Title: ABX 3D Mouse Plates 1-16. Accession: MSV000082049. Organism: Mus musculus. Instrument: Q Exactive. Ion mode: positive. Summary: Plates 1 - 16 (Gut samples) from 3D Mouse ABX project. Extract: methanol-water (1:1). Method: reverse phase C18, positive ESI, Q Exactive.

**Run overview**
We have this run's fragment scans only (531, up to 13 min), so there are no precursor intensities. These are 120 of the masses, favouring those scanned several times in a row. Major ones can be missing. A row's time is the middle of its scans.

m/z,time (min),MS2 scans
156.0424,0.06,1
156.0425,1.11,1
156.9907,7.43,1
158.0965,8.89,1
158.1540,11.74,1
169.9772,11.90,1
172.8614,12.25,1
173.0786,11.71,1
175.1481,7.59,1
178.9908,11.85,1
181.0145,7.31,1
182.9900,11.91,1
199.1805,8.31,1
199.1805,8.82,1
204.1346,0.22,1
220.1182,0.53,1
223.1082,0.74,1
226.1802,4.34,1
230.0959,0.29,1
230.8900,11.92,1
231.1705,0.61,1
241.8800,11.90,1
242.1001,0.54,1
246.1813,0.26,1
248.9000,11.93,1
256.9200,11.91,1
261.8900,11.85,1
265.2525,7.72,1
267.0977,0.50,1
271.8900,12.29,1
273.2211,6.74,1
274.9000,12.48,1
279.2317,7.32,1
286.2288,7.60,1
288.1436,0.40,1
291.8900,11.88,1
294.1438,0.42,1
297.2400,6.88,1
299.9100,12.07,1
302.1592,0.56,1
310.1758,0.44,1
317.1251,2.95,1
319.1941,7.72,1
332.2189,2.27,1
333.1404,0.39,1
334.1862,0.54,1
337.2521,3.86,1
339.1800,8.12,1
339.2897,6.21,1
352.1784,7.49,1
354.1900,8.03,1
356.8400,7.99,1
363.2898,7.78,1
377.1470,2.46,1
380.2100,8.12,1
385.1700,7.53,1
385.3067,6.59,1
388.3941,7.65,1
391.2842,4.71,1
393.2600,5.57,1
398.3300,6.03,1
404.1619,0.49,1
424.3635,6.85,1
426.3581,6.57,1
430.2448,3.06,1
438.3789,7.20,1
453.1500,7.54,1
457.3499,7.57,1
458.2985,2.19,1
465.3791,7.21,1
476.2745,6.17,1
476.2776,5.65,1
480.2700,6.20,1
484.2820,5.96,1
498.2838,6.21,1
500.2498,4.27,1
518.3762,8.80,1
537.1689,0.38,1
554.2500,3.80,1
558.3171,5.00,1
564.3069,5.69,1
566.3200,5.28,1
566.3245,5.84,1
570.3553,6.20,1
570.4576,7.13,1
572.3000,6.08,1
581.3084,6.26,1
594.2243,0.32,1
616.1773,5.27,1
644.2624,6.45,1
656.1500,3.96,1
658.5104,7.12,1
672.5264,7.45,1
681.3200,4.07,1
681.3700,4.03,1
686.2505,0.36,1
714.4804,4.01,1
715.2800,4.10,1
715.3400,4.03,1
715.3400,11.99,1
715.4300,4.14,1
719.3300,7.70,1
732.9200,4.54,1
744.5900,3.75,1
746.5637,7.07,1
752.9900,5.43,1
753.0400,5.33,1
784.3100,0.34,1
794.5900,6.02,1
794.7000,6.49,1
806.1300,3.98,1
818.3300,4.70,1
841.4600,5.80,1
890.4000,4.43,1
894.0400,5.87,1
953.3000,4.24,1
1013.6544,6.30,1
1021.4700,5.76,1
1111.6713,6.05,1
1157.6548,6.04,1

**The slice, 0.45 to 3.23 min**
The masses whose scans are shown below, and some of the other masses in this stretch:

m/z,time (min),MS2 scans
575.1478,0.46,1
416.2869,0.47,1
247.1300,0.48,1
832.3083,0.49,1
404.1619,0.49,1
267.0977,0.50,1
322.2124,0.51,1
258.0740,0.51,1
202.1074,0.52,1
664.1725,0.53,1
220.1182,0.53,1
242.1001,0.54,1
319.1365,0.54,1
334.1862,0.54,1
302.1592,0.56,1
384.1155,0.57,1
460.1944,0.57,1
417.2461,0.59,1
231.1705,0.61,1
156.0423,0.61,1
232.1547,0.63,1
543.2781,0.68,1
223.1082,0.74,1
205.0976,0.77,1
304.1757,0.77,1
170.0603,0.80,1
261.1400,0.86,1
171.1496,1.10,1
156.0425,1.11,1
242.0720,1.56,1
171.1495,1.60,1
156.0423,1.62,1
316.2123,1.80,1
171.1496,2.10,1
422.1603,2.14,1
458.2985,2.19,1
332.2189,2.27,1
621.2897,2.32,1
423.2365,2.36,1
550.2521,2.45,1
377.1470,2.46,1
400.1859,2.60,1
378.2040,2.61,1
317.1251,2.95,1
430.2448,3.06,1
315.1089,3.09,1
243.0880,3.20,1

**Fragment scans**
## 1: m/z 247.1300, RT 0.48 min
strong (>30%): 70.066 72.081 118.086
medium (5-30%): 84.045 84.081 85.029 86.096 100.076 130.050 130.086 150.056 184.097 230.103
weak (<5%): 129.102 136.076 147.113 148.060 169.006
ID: Likely formula C10H18N2O5 ([M+H]+, ion C10H19N2O5+). Confidence 0.95. Likely class: Carboxylic acids and derivatives.
Ranked candidates for C10H18N2O5 [M+H]+: gamma-glutamylvaline, CC(C)C(NC(=O)CCC(N)C(=O)O)C(=O)O: 0.47 | H-glu-val-oh, CC(C)C(NC(=O)C(N)CCC(=O)O)C(=O)O: 0.06 | 2-amino-5-[[(1S)-1-carboxybutyl]amino]-5-oxopentanoic acid, CCCC(NC(=O)CCC(N)C(=O)O)C(=O)O: 0.05 | something else: 0.42
Annotated peaks: m/z 230.103 C10H16NO5+ | m/z 184.097 C9H14NO3+ | m/z 150.056 C8H8NO2+ | m/z 148.060 C5H10NO4+ | m/z 136.076 C8H10NO+ | m/z 130.086 C6H12NO2+ | m/z 130.050 C5H8NO3+ | m/z 129.102 C6H13N2O+ | m/z 118.086 C5H12NO2+ | m/z 100.076 C5H10NO+ | m/z 86.096 C5H12N+ | m/z 85.029 C4H5O2+ | m/z 84.081 C5H10N+ | m/z 84.045 C4H6NO+ | m/z 72.081 C4H10N+ | m/z 70.066 C4H8N+

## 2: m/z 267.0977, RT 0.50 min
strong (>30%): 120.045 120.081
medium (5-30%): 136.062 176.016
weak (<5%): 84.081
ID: Best structure, with high confidence: Aminobenzoyl-glutamate, Nc1ccc(C(=O)NC(CCC(=O)O)C(=O)O)cc1 (C12H14N2O5, [M+H]+). Confidence 0.96. Likely class: Carboxylic acids and derivatives.
Ranked candidates for C12H14N2O5 [M+H]+: Aminobenzoyl-glutamate, Nc1ccc(C(=O)NC(CCC(=O)O)C(=O)O)cc1: 0.96 | something else: 0.04
Annotated peaks: m/z 136.062 C4H10NO4+ | m/z 120.081 C8H10N+ | m/z 120.045 C7H6NO+

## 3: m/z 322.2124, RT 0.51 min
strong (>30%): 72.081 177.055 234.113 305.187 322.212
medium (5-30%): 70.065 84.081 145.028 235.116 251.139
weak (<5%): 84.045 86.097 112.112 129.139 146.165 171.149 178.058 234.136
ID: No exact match. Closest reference: a known compound, NCCCCNCCCNC(=O)C=Cc1ccccc1 ([M+H]+ 276.2070), shifted by +46.0055 (+CH2O2). Formula C17H27N3O3, [M+H]+. The formula is firmer than the structure.
Annotated peaks: m/z 322.212 precursor | m/z 305.187 C17H25N2O3+ | m/z 251.139 C13H19N2O3+ | m/z 234.113 C13H16NO3+ | m/z 177.055 C10H9O3+ | m/z 112.112 C7H14N+ | m/z 72.081 C4H10N+

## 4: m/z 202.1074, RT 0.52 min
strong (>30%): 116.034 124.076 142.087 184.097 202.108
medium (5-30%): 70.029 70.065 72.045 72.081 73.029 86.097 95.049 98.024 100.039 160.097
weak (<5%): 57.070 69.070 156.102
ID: Ion formula C9H16NO4+; adduct and structure open. Confidence 1.00. Likely class: Organooxygen compounds.
Annotated peaks: m/z 202.108 precursor | m/z 184.097 C9H14NO3+ | m/z 160.097 C7H14NO3+ | m/z 156.102 C8H14NO2+ | m/z 142.087 C7H12NO2+ | m/z 124.076 C7H10NO+ | m/z 116.034 C4H6NO3+ | m/z 100.039 C4H6NO2+ | m/z 98.024 C4H4NO2+ | m/z 95.049 C6H7O+ | m/z 86.097 C5H12N+ | m/z 73.029 C3H5O2+ | m/z 72.081 C4H10N+ | m/z 72.045 C3H6NO+ | m/z 70.065 C4H8N+ | m/z 70.029 C3H4NO+ | m/z 69.070 C5H9+ | m/z 57.070 C4H9+

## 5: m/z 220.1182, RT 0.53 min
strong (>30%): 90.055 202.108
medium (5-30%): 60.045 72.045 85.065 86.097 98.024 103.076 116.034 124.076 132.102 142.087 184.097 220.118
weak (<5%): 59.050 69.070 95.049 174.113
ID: Neutral formula C9H17NO5 ([M+H]+); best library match pantothenic acid, SMILES CC(C)(CO)C(O)C(=O)NCCC(=O)O. Class: Organic oxygen compounds / Organooxygen compounds.
Annotated peaks: m/z 220.118 precursor | m/z 202.108 C9H16NO4+ | m/z 184.097 C9H14NO3+ | m/z 174.113 C8H16NO3+ | m/z 142.087 C7H12NO2+ | m/z 124.076 C7H10NO+ | m/z 116.034 C4H6NO3+ | m/z 103.076 C5H11O2+ | m/z 98.024 C4H4NO2+ | m/z 95.049 C6H7O+ | m/z 90.055 C3H8NO2+ | m/z 86.097 C5H12N+ | m/z 85.065 C5H9O+ | m/z 72.045 C3H6NO+ | m/z 69.070 C5H9+ | m/z 59.050 C3H7O+

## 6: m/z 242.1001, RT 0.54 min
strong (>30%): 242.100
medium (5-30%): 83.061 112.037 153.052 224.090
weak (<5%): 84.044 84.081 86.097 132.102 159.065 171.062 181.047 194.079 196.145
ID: Appears at about the same time as scan 5, and together they fit one molecule, C9H17NO5, as [M+H]+ there and [M+Na]+ here. Formula C9H17NO5, ion [M+Na]+. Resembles pantothenic acid (CC(C)(CO)C(O)C(=O)NCCC(=O)O) but not peak for peak; possibly an isomer. Compound class: Organic oxygen compounds > Organooxygen compounds.
Annotated peaks: m/z 242.100 precursor | m/z 224.090 C9H15NNaO4+ | m/z 194.079 C8H13NNaO3+ | m/z 171.062 C6H12NaO4+ | m/z 153.052 C6H10NaO3+ | m/z 112.037 C3H7NNaO2+

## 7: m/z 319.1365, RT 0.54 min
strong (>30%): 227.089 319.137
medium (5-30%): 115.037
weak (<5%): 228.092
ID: Likely formula C12H24O8 ([M+Na]+, ion C12H24NaO8+). Confidence 0.93.
Annotated peaks: m/z 319.137 precursor | m/z 227.089 C9H16NaO5+ | m/z 115.037 C3H8NaO3+

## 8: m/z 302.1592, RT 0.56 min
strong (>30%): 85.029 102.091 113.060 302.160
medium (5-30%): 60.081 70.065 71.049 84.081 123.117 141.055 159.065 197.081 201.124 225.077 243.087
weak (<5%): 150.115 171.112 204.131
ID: Lipid: CAR 7:2;O2 (C14H23NO6, [M+H]+). Only the carbons, unsaturation and extra oxygens of the chain are known.
Annotated peaks: m/z 302.160 precursor | m/z 243.087 C11H15O6+ | m/z 225.077 C11H13O5+ | m/z 197.081 C10H13O4+ | m/z 159.065 C7H11O4+ | m/z 141.055 C7H9O3+ | m/z 123.117 C9H15+ | m/z 113.060 C6H9O2+ | m/z 102.091 C5H12NO+ | m/z 85.029 C4H5O2+ | m/z 84.081 C5H10N+ | m/z 71.049 C4H7O+ | m/z 70.065 C4H8N+ | m/z 60.081 C3H10N+

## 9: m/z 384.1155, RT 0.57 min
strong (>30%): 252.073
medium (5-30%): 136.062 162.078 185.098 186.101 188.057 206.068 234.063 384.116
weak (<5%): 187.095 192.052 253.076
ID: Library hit: S-N6-succinyladenosine; C14H17N5O8; [M+H]+; O=C(O)CC(Nc1ncnc2c1ncn2C1OC(CO)C(O)C1O)C(=O)O. Compound class: Purine nucleosides.
Annotated peaks: m/z 384.116 precursor | m/z 252.073 C9H10N5O4+ | m/z 234.063 C9H8N5O3+ | m/z 206.068 C8H8N5O2+ | m/z 192.052 C7H6N5O2+ | m/z 188.057 C8H6N5O+ | m/z 162.078 C7H8N5+ | m/z 136.062 C5H6N5+ protonated adenine

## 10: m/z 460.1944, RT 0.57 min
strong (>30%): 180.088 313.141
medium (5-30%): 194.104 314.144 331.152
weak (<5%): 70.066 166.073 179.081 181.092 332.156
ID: Best structure, with high confidence: 5-methyltetrahydrofolic acid, CN1c2c(nc(N)[nH]c2=O)NCC1CNc1ccc(C(=O)NC(CCC(=O)O)C(=O)O)cc1 (C20H25N7O6, [M+H]+). Confidence 0.95. Likely class: Pteridines and derivatives.
Ranked candidates for C20H25N7O6 [M+H]+: 5-methyltetrahydrofolic acid, CN1c2c(nc(N)[nH]c2=O)NCC1CNc1ccc(C(=O)NC(CCC(=O)O)C(=O)O)cc1: 0.95 | something else: 0.05
Annotated peaks: m/z 331.152 C15H19N6O3+ | m/z 194.104 C8H12N5O+ | m/z 180.088 C7H10N5O+

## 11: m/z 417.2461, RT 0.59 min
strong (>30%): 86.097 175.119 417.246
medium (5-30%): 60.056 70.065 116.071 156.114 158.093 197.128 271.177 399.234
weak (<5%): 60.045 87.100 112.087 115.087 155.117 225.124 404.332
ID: Likely formula C17H32N6O6 ([M+H]+, ion C17H33N6O6+). Confidence 0.98. Likely class: Polypeptides.
Annotated peaks: m/z 417.246 precursor | m/z 399.234 C17H31N6O5+ | m/z 271.177 C12H23N4O3+ | m/z 197.128 C10H17N2O2+ | m/z 175.119 C6H15N4O2+ | m/z 158.093 C6H12N3O2+ | m/z 156.114 C7H14N3O+ | m/z 116.071 C5H10NO2+ | m/z 86.097 C5H12N+ | m/z 70.065 C4H8N+

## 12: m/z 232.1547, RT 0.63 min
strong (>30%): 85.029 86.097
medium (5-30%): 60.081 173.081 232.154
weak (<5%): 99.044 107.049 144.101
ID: CAR 4:0, C11H21NO4, [M+H]+; acylcarnitine by its class-specific fragments. Branching and the place of the chain on the backbone are not determined.
Annotated peaks: m/z 232.154 precursor | m/z 173.081 C8H13O4+ | m/z 99.044 C5H7O2+ | m/z 86.097 C5H12N+ | m/z 85.029 C4H5O2+ | m/z 60.081 C3H10N+

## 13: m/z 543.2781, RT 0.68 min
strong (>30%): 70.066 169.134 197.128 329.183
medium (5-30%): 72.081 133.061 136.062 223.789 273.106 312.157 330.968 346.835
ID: Likely formula C23H38N6O9 ([M+H]+, ion C23H39N6O9+). Confidence 0.98. Likely class: Polypeptides.
Ranked candidates for C23H38N6O9 [M+H]+: CC(C)C(N)C(=O)NC(CC(=O)O)C(=O)N1CCCC1C(=O)NC(C(=O)NC(CC(N)=O)C(=O)O)C(C)C (in silico): 0.20 | something else: 0.80
Annotated peaks: m/z 329.183 C14H25N4O5+ | m/z 197.128 C10H17N2O2+ | m/z 169.134 C9H17N2O+ | m/z 136.062 C5H6N5+ | m/z 133.061 C4H9N2O3+ | m/z 72.081 C4H10N+ | m/z 70.066 C4H8N+

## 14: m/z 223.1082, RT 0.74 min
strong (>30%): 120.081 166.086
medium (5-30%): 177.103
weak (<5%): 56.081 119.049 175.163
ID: Glycyl-phenylalanine, NCC(=O)NC(Cc1ccccc1)C(=O)O or a close isomer (C11H14N2O3, [M+H]+). Confidence 0.93. Likely class: Carboxylic acids and derivatives.
Annotated peaks: m/z 177.103 C10H13N2O+ | m/z 166.086 C9H12NO2+ | m/z 120.081 C8H10N+

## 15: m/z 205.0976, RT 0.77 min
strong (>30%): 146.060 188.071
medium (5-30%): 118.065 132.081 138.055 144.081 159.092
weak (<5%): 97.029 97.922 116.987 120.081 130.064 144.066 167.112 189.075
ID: C11H12N2O2, seen as [M+H]+. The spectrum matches Tryptophan, c1ccc2[nH]cc(CC(N)C(=O)O)c2c1 (MSI level 2). The isomer O=C(O)CNCc1c[nH]c2ccccc12 fits about as well. Class: Organoheterocyclic compounds > Indoles and derivatives.
Annotated peaks: m/z 188.071 C11H10NO2+ | m/z 159.092 C10H11N2+ | m/z 146.060 C9H8NO+ | m/z 144.081 C10H10N+ | m/z 132.081 C9H10N+ | m/z 130.064 C9H8N+ | m/z 118.065 C8H8N+

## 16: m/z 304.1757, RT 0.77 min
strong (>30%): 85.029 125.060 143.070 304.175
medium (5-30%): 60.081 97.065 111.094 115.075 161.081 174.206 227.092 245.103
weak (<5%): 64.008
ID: Level 3: CAR 7:1;O2 | C14H25NO6 | [M+H]+. The places of the oxygens and of any double bond are not determined.
Annotated peaks: m/z 304.175 precursor | m/z 245.103 C11H17O6+ | m/z 227.092 C11H15O5+ | m/z 161.081 C7H13O4+ | m/z 143.070 C7H11O3+ | m/z 125.060 C7H9O2+ | m/z 115.075 C6H11O2+ | m/z 97.065 C6H9O+ | m/z 85.029 C4H5O2+ | m/z 60.081 C3H10N+

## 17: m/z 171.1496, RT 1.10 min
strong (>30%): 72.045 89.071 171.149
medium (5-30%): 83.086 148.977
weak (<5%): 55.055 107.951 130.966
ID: Likely formula C9H18N2O ([M+H]+, ion C9H19N2O+). Confidence 0.90.
Ranked candidates for C9H18N2O [M+H]+: 3-Cyclohexyl-1,1-dimethylurea, CN(C)C(=O)NC1CCCCC1: 0.28 | something else: 0.72
Annotated peaks: m/z 171.149 precursor | m/z 89.071 C3H9N2O+ | m/z 83.086 C6H11+ | m/z 72.045 C3H6NO+ | m/z 55.055 C4H7+

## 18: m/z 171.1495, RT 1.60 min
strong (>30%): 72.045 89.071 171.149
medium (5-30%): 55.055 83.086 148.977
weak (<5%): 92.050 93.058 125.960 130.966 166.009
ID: Likely formula C9H18N2O ([M+H]+, ion C9H19N2O+). Confidence 0.90.
Ranked candidates for C9H18N2O [M+H]+: 3-Cyclohexyl-1,1-dimethylurea, CN(C)C(=O)NC1CCCCC1: 0.28 | something else: 0.72
Annotated peaks: m/z 171.149 precursor | m/z 89.071 C3H9N2O+ | m/z 83.086 C6H11+ | m/z 72.045 C3H6NO+ | m/z 55.055 C4H7+

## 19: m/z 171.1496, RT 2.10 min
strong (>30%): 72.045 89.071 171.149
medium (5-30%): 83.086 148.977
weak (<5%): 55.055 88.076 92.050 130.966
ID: Likely formula C9H18N2O ([M+H]+, ion C9H19N2O+). Confidence 0.90.
Ranked candidates for C9H18N2O [M+H]+: 3-Cyclohexyl-1,1-dimethylurea, CN(C)C(=O)NC1CCCCC1: 0.28 | something else: 0.72
Annotated peaks: m/z 171.149 precursor | m/z 89.071 C3H9N2O+ | m/z 83.086 C6H11+ | m/z 72.045 C3H6NO+ | m/z 55.055 C4H7+

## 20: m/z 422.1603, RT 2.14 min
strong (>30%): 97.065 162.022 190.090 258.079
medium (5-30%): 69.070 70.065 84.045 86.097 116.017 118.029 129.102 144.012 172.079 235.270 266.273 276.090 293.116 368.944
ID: Likely formula C16H27N3O8S ([M+H]+, ion C16H28N3O8S+). Confidence 0.91. Likely class: Carboxylic acids and derivatives.
Ranked candidates for C16H27N3O8S [M+H]+: CCCC(CC(=O)O)SCC(NC(=O)CCC(N)C(=O)O)C(=O)NCC(=O)O (in silico): 0.11 | CCC(O)C(CC=O)SCC(NC(=O)CCC(N)C(=O)O)C(=O)NCC(=O)O (in silico): 0.03 | something else: 0.86
Annotated peaks: m/z 276.090 C11H18NO5S+ | m/z 258.079 C11H16NO4S+ | m/z 190.090 C8H16NO2S+ | m/z 172.079 C8H14NOS+ | m/z 162.022 C5H8NO3S+ | m/z 144.012 C5H6NO2S+ | m/z 129.102 C6H13N2O+ | m/z 118.029 C7H4NO+ | m/z 116.017 C4H6NOS+ | m/z 97.065 C6H9O+ | m/z 86.097 C5H12N+ | m/z 84.045 C4H6NO+ | m/z 70.065 C4H8N+ | m/z 69.070 C5H9+

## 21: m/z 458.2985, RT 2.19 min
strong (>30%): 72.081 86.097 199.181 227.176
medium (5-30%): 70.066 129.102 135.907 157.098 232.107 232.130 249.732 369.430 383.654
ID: Likely formula C21H39N5O6 ([M+H]+, ion C21H40N5O6+). Confidence 0.94. Likely class: Polypeptides.
Annotated peaks: m/z 232.130 C9H18N3O4+ | m/z 232.107 C12H14N3O2+ | m/z 227.176 C12H23N2O2+ | m/z 199.181 C11H23N2O+ | m/z 157.098 C7H13N2O2+ | m/z 129.102 C6H13N2O+ | m/z 86.097 C5H12N+ | m/z 72.081 C4H10N+ | m/z 70.066 C4H8N+

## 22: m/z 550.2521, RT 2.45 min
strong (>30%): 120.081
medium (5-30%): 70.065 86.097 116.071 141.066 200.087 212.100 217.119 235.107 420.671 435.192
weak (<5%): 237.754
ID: Likely formula C25H35N5O9 ([M+H]+, ion C25H36N5O9+). Confidence 0.95. Likely class: Polypeptides.
Annotated peaks: m/z 235.107 C12H15N2O3+ | m/z 217.119 C9H17N2O4+ | m/z 141.066 C6H9N2O2+ | m/z 120.081 C8H10N+ | m/z 116.071 C5H10NO2+ | m/z 86.097 C5H12N+ | m/z 70.065 C4H8N+

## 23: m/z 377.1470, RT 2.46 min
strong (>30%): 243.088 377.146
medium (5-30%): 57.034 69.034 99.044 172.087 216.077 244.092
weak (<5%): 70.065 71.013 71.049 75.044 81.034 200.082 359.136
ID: C17H20N4O6, seen as [M+H]+. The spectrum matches Riboflavin, Cc1cc2nc3c(=O)[nH]c(=O)nc-3n(CC(O)C(O)C(O)CO)c2cc1C (MSI level 2). Class: Organoheterocyclic compounds / Pteridines and derivatives.
Annotated peaks: m/z 377.146 precursor | m/z 359.136 C17H19N4O5+ | m/z 243.088 C12H11N4O2+ | m/z 216.077 C11H10N3O2+ | m/z 200.082 C11H10N3O+ | m/z 172.087 C10H10N3+ | m/z 99.044 C5H7O2+ | m/z 81.034 C5H5O+ | m/z 75.044 C3H7O2+ | m/z 71.049 C4H7O+ | m/z 71.013 C3H3O2+ | m/z 69.034 C4H5O+ | m/z 57.034 C3H5O+

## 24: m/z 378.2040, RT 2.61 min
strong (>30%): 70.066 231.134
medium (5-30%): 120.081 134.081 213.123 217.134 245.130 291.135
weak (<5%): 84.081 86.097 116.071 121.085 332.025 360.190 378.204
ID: Likely formula C19H27N3O5 ([M+H]+, ion C19H28N3O5+). Confidence 0.99.
Annotated peaks: m/z 378.204 precursor | m/z 291.135 C15H19N2O4+ | m/z 245.130 C14H17N2O2+ | m/z 231.134 C10H19N2O4+ | m/z 217.134 C13H17N2O+ | m/z 213.123 C10H17N2O3+ | m/z 134.081 C5H12NO3+ | m/z 120.081 C8H10N+ | m/z 70.066 C4H8N+

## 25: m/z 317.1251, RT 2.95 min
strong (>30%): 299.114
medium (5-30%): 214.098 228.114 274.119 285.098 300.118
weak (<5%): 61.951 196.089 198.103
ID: Likely formula C15H16N4O4 ([M+H]+, ion C15H17N4O4+). Confidence 0.96. Likely class: Pteridines and derivatives.
Annotated peaks: m/z 299.114 C15H15N4O3+ | m/z 285.098 C14H13N4O3+ | m/z 274.119 C14H16N3O3+ | m/z 228.114 C13H14N3O+ | m/z 214.098 C12H12N3O+ | m/z 198.103 C12H12N3+

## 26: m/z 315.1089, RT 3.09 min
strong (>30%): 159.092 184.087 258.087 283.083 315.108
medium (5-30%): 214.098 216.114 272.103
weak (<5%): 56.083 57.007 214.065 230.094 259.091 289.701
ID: Likely formula C15H14N4O4 ([M+H]+, ion C15H15N4O4+). Confidence 0.97. Likely class: Pteridines and derivatives.
Annotated peaks: m/z 315.108 precursor | m/z 283.083 C14H11N4O3+ | m/z 272.103 C14H14N3O3+ | m/z 258.087 C13H12N3O3+ | m/z 216.114 C12H14N3O+ | m/z 214.098 C12H12N3O+ | m/z 184.087 C11H10N3+ | m/z 159.092 C10H11N2+

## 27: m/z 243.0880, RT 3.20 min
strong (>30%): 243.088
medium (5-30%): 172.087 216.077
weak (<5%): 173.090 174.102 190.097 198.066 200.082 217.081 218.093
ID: [M+H]+, C12H10N4O2, Cc1cc2nc3[nH]c(=O)[nH]c(=O)c3nc2cc1C, lumichrome [level 2] No standard was run, so an isomer is possible. Class: Pteridines and derivatives.
Annotated peaks: m/z 243.088 precursor | m/z 216.077 C11H10N3O2+ | m/z 200.082 C11H10N3O+ | m/z 198.066 C11H8N3O+ | m/z 172.087 C10H10N3+

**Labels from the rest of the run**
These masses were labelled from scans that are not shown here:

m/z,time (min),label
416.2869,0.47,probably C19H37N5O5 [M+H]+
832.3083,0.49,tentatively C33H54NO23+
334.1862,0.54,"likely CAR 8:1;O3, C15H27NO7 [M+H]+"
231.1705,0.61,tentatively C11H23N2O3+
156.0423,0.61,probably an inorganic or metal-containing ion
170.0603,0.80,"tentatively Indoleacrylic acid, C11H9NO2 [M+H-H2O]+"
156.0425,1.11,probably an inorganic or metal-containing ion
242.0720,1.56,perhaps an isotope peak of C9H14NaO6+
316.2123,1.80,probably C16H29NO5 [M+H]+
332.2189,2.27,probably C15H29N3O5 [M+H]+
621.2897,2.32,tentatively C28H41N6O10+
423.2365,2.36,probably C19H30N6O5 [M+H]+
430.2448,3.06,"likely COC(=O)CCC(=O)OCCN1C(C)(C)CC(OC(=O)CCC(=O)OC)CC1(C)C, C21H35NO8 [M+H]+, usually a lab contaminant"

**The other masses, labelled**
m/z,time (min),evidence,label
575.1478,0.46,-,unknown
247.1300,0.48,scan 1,probably C10H18N2O5 [M+H]+
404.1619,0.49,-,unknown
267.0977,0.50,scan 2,"Aminobenzoyl-glutamate, C12H14N2O5 [M+H]+"
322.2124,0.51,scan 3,probably C17H27N3O3 [M+H]+
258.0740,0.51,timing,probably [M+K]+ of the molecule that gives 220.1182 (putatively pantothenic acid)
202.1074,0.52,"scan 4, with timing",probably [M+H-H2O]+ of the molecule that gives 220.1182 (putatively pantothenic acid)
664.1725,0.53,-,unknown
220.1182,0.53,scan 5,"putatively pantothenic acid, C9H17NO5 [M+H]+"
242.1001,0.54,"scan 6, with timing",probably [M+Na]+ of the molecule that gives 220.1182 (putatively pantothenic acid)
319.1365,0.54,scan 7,probably C12H24O8 [M+Na]+
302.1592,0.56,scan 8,"CAR 7:2;O2, C14H23NO6 [M+H]+"
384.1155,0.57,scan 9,"putatively S-N6-succinyladenosine, C14H17N5O8 [M+H]+"
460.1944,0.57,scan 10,"5-methyltetrahydrofolic acid, C20H25N7O6 [M+H]+"
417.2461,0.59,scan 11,probably C17H32N6O6 [M+H]+
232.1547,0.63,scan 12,"CAR 4:0, C11H21NO4 [M+H]+"
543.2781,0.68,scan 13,probably C23H38N6O9 [M+H]+
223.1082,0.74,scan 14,"Glycyl-phenylalanine or an isomer, C11H14N2O3 [M+H]+"
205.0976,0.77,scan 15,"putatively Tryptophan or an isomer, C11H12N2O2 [M+H]+"
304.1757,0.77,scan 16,"CAR 7:1;O2, C14H25NO6 [M+H]+"
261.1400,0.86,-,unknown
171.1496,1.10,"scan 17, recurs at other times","probably C9H18N2O [M+H]+ (perhaps background, or a peak's tail)"
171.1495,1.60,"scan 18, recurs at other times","probably C9H18N2O [M+H]+ (perhaps background, or a peak's tail)"
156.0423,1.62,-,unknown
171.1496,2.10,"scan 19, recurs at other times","probably C9H18N2O [M+H]+ (perhaps background, or a peak's tail)"
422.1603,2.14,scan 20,probably C16H27N3O8S [M+H]+
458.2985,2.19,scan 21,probably C21H39N5O6 [M+H]+
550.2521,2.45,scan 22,probably C25H35N5O9 [M+H]+
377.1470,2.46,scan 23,"putatively Riboflavin, C17H20N4O6 [M+H]+"
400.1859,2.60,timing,probably [M+Na]+ of the molecule that gives 378.2040 (C19H27N3O5)
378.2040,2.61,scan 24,probably C19H27N3O5 [M+H]+
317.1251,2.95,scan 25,probably C15H16N4O4 [M+H]+
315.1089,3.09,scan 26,probably C15H14N4O4 [M+H]+
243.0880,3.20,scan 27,"putatively lumichrome, C12H10N4O2 [M+H]+"

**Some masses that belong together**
- At 0.53 min, 4 masses probably come from one molecule, putatively pantothenic acid (C9H17NO5): 220.1182 [M+H]+, 242.1001 [M+Na]+, 258.0740 [M+K]+ and 202.1074 [M+H-H2O]+.
- At 2.61 min, 2 masses probably come from one molecule, C19H27N3O5: 378.2040 [M+H]+ and 400.1859 [M+Na]+.